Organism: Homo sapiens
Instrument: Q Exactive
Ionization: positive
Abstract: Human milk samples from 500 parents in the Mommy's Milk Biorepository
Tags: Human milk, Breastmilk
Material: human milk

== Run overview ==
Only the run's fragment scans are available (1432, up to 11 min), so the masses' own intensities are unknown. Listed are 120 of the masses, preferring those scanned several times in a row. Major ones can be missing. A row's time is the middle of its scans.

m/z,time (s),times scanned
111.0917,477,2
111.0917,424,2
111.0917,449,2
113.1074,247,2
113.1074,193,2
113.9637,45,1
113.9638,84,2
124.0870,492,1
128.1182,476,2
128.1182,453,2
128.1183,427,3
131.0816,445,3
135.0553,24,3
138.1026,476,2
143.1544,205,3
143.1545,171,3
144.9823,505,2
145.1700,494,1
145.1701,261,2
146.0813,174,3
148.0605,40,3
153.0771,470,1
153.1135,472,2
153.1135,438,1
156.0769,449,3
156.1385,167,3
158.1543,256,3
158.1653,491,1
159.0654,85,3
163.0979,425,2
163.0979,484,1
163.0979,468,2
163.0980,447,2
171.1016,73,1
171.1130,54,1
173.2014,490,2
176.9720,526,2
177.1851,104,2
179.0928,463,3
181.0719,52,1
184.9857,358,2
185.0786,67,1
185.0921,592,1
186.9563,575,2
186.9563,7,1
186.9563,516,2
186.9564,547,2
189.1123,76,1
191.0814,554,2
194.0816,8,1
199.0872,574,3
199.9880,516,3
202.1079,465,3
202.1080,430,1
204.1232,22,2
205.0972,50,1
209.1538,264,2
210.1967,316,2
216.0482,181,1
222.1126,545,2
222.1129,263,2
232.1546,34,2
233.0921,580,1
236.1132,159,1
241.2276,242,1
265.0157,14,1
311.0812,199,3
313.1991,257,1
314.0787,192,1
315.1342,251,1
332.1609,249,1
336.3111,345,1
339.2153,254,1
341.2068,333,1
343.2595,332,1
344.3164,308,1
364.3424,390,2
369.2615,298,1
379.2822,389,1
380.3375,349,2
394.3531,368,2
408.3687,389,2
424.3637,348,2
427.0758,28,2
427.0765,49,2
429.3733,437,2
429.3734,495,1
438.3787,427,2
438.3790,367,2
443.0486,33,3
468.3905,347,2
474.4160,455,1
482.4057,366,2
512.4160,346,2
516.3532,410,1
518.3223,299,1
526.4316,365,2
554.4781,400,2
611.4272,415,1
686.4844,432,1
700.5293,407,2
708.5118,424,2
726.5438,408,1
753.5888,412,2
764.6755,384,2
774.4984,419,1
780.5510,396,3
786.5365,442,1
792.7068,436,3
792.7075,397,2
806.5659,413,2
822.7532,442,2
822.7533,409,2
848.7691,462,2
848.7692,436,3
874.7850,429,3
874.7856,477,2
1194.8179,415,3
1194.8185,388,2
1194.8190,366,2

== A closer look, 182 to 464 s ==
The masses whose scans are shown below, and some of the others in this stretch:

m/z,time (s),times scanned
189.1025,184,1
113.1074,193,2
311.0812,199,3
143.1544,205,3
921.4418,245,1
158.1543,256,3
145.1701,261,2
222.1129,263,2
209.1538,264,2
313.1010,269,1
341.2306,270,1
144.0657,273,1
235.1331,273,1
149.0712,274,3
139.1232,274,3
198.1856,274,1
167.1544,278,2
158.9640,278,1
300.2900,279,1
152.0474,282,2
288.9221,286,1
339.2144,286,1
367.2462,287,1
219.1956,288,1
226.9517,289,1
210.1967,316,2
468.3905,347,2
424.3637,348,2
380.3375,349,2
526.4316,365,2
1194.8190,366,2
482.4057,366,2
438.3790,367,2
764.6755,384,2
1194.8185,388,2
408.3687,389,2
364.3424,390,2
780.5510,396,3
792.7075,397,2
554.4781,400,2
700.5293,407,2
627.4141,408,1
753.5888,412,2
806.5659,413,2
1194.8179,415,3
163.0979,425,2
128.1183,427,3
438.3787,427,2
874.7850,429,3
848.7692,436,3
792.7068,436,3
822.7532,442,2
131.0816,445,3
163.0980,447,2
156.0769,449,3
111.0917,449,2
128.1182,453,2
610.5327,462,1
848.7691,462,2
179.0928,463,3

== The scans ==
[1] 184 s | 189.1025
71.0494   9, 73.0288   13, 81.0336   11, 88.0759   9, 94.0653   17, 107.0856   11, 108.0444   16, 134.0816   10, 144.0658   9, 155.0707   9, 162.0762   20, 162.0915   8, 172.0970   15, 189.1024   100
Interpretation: Tentative composition C11H13N2O+. May be an in-source fragment.

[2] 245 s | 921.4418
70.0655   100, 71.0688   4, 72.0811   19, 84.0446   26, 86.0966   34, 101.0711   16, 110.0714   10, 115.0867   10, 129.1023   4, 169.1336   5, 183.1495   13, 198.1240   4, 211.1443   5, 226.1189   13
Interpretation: Fragments with one fitting formula: 115.0867 C5H11N2O+, 110.0714 C5H8N3+, 101.0711 C4H9N2O+, 86.0966 C5H12N+, 84.0446 C4H6NO+, 72.0811 C4H10N+, 70.0655 C4H8N+. Commonly read as 86.0966 (leucine or isoleucine immonium), 84.0446 (glutamate or glutamine fragment), 70.0655 (proline immonium), though other structures fit.

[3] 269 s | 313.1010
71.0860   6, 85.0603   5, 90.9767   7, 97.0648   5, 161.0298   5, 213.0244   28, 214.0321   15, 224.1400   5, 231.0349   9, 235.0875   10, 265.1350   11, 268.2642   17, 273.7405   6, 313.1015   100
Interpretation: Fragments with one fitting formula: 97.0648 C6H9O+, 71.0860 C5H11+.

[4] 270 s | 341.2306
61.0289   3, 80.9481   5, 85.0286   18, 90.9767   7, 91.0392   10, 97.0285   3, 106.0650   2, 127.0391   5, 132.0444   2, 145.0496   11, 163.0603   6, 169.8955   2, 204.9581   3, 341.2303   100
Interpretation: Fragments with one fitting formula: 163.0603 C6H11O5+, 145.0496 C6H9O4+, 127.0391 C6H7O3+, 106.0650 C7H8N+, 97.0285 C5H5O2+, 91.0392 C3H7O3+, 85.0286 C4H5O2+, 61.0289 C2H5O2+. Commonly read as 163.0603 (hexose oxonium), though other structures fit.

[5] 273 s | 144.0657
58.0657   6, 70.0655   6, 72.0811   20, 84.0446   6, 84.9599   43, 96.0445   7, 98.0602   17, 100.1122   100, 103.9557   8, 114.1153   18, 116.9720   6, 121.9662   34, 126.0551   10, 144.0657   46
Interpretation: Composition C6H10NO3+; not identified further. This ion alone may not settle the call. Some main peaks are unassigned, so the spectrum may be mixed.

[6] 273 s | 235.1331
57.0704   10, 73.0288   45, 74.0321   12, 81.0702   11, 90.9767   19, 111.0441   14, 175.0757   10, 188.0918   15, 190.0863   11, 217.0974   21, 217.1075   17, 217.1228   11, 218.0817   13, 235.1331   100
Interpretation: Composition C14H19O3+; not identified further.

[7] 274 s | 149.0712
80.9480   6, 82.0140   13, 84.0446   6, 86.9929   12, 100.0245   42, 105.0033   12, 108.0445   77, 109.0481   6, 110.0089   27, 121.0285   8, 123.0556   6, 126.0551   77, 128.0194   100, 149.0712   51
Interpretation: Composition C8H9N2O+; not identified further. This scan alone may not settle the call. Some main peaks are unassigned, so the spectrum may be mixed.

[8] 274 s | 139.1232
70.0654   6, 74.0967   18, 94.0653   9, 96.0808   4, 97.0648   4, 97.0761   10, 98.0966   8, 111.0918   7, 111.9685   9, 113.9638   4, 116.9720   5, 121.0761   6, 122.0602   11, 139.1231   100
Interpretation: Tentative composition C8H15N2+.
Peak formulas, by exact mass: 70.0654 C4H8N+ | 74.0967 C4H12N+ | 94.0653 C6H8N+ | 96.0808 C6H10N+ | 97.0761 C5H9N2+ | 98.0966 C6H12N+ | 111.0918 C6H11N2+ | 139.1231 precursor

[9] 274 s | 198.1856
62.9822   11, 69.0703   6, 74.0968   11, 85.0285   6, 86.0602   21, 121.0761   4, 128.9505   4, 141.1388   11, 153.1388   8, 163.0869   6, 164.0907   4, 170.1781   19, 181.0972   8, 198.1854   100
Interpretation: Likely formula C12H23NO ([M+H]+, ion C12H24NO+).

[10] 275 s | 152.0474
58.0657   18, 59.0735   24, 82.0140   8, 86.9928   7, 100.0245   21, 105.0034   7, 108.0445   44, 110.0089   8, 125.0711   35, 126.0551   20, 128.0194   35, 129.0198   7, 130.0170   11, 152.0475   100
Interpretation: Tentative composition C6H11KNO+. This ion alone may not settle the call. Some main peaks are unassigned, so the spectrum may be mixed.

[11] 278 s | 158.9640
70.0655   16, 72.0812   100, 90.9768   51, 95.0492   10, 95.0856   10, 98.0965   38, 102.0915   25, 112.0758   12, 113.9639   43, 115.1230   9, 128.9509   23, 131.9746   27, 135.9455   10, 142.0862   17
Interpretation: Likely salt cluster ion. This scan alone may not settle the call.

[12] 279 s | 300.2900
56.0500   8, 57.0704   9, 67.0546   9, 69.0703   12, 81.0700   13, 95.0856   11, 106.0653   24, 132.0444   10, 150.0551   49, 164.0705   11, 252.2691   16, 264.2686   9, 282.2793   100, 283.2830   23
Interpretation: Tentatively the lipid SPB 18:1;O2 (C18H37NO2, [M+H]+).
Peak formulas, by exact mass: 56.0500 C3H6N+ | 57.0704 C4H9+ | 67.0546 C5H7+ | 69.0703 C5H9+ | 81.0700 C6H9+ | 95.0856 C7H11+ | 252.2691 C17H34N+ | 264.2686 C18H34N+ | 282.2793 C18H36NO+

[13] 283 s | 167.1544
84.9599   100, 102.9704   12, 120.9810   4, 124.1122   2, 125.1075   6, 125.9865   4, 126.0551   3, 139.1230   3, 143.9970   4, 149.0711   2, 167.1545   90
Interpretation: Tentative composition C10H19N2+. This spectrum alone may not be enough to confirm it. Some main peaks are unassigned, so the spectrum may be mixed.

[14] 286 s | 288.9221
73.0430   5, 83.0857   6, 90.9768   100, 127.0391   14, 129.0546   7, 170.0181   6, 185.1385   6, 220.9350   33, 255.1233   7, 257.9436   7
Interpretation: Likely inorganic or metal-containing ion.

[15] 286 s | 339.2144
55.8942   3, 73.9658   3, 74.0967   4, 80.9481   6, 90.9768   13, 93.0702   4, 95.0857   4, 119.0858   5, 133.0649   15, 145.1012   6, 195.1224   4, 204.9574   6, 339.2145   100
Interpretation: Tentative composition C17H32NaO5+.
Peak formulas, by exact mass: 93.0702 C7H9+ | 95.0857 C7H11+ | 119.0858 C9H11+ | 133.0649 C9H9O+ | 145.1012 C11H13+ | 195.1224 C8H19O5+ | 339.2145 precursor

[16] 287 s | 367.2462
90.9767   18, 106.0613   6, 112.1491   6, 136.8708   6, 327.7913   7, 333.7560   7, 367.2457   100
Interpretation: Composition C19H36NaO5+; not identified further. This ion alone may not settle the call.

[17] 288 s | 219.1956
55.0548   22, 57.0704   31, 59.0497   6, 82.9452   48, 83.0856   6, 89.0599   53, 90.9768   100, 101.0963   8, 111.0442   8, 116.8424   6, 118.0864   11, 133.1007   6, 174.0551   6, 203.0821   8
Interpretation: Tentative composition C12H27O3+.

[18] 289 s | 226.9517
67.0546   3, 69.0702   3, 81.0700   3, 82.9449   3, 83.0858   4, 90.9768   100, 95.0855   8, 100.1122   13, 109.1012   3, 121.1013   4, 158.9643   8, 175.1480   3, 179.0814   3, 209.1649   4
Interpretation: Likely salt cluster ion.

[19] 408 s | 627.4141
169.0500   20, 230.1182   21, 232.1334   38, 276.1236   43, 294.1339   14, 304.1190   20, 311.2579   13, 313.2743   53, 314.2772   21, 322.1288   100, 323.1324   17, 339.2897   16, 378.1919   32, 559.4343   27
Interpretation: Fragments with one fitting formula: 169.0500 C8H9O4+.

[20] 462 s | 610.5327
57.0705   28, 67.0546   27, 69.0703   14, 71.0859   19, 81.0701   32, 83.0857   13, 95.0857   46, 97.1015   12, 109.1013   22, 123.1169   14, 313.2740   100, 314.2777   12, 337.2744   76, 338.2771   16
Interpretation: Fragments with one fitting formula: 123.1169 C9H15+, 109.1013 C8H13+, 97.1015 C7H13+, 95.0857 C7H11+, 83.0857 C6H11+, 81.0701 C6H9+, 71.0859 C5H11+, 69.0703 C5H9+, 67.0546 C5H7+.

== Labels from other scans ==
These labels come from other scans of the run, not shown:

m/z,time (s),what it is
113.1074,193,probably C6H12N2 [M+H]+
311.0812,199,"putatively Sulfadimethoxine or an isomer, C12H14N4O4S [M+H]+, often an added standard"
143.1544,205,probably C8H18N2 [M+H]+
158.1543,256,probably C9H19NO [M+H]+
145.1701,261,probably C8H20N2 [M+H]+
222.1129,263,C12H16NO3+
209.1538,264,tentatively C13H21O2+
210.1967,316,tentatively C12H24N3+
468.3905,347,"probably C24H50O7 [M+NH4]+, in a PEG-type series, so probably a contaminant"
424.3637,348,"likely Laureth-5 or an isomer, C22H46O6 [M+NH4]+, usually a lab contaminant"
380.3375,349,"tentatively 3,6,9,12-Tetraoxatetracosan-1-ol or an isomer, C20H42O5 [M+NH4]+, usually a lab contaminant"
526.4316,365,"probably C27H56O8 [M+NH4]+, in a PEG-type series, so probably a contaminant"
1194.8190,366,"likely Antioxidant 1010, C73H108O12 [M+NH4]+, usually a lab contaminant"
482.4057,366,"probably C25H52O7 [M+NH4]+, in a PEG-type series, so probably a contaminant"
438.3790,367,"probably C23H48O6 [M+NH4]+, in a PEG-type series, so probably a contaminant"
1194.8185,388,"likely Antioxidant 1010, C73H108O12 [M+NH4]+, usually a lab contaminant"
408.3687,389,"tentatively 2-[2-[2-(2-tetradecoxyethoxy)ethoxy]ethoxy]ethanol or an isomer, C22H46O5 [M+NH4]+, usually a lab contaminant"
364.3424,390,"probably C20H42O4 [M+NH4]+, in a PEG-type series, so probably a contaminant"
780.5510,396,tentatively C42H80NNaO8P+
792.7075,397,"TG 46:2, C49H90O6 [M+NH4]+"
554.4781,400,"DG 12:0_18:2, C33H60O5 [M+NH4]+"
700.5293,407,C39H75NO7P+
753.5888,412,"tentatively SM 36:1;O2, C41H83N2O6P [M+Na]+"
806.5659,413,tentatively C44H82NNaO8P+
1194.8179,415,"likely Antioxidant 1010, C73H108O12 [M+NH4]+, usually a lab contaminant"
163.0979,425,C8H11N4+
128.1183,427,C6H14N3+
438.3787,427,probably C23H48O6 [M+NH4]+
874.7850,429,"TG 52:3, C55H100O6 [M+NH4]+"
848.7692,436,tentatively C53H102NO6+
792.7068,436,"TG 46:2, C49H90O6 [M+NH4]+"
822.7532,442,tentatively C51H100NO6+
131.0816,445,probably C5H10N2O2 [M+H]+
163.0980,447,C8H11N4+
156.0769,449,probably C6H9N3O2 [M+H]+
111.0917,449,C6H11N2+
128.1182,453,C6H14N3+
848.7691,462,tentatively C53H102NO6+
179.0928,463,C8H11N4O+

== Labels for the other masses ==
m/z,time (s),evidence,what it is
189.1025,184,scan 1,tentatively C11H13N2O+
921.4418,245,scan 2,unknown
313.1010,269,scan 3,unknown
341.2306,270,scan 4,unknown
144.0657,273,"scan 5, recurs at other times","probably C6H10NO3+ (the spectrum may be mixed) (perhaps background, or a peak's tail)"
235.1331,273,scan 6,probably C14H19O3+
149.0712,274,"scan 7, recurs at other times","probably C8H9N2O+ (the spectrum may be mixed) (perhaps background, or a peak's tail)"
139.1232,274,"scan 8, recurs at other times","tentatively C8H15N2+ (perhaps background, or a peak's tail)"
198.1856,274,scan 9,probably C12H23NO [M+H]+
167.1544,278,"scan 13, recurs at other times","tentatively C10H19N2+ (the spectrum may be mixed) (perhaps background, or a peak's tail)"
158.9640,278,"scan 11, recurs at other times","probably a salt cluster ion (perhaps background, or a peak's tail)"
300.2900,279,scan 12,"tentatively SPB 18:1;O2, C18H37NO2 [M+H]+"
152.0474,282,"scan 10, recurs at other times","tentatively C6H11KNO+ (the spectrum may be mixed) (perhaps background, or a peak's tail)"
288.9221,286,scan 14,probably an inorganic or metal-containing ion
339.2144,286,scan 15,tentatively C17H32NaO5+
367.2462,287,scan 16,probably C19H36NaO5+
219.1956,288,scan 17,tentatively C12H27O3+
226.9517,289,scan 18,probably a salt cluster ion
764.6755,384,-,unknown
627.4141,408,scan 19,unknown
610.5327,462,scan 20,unknown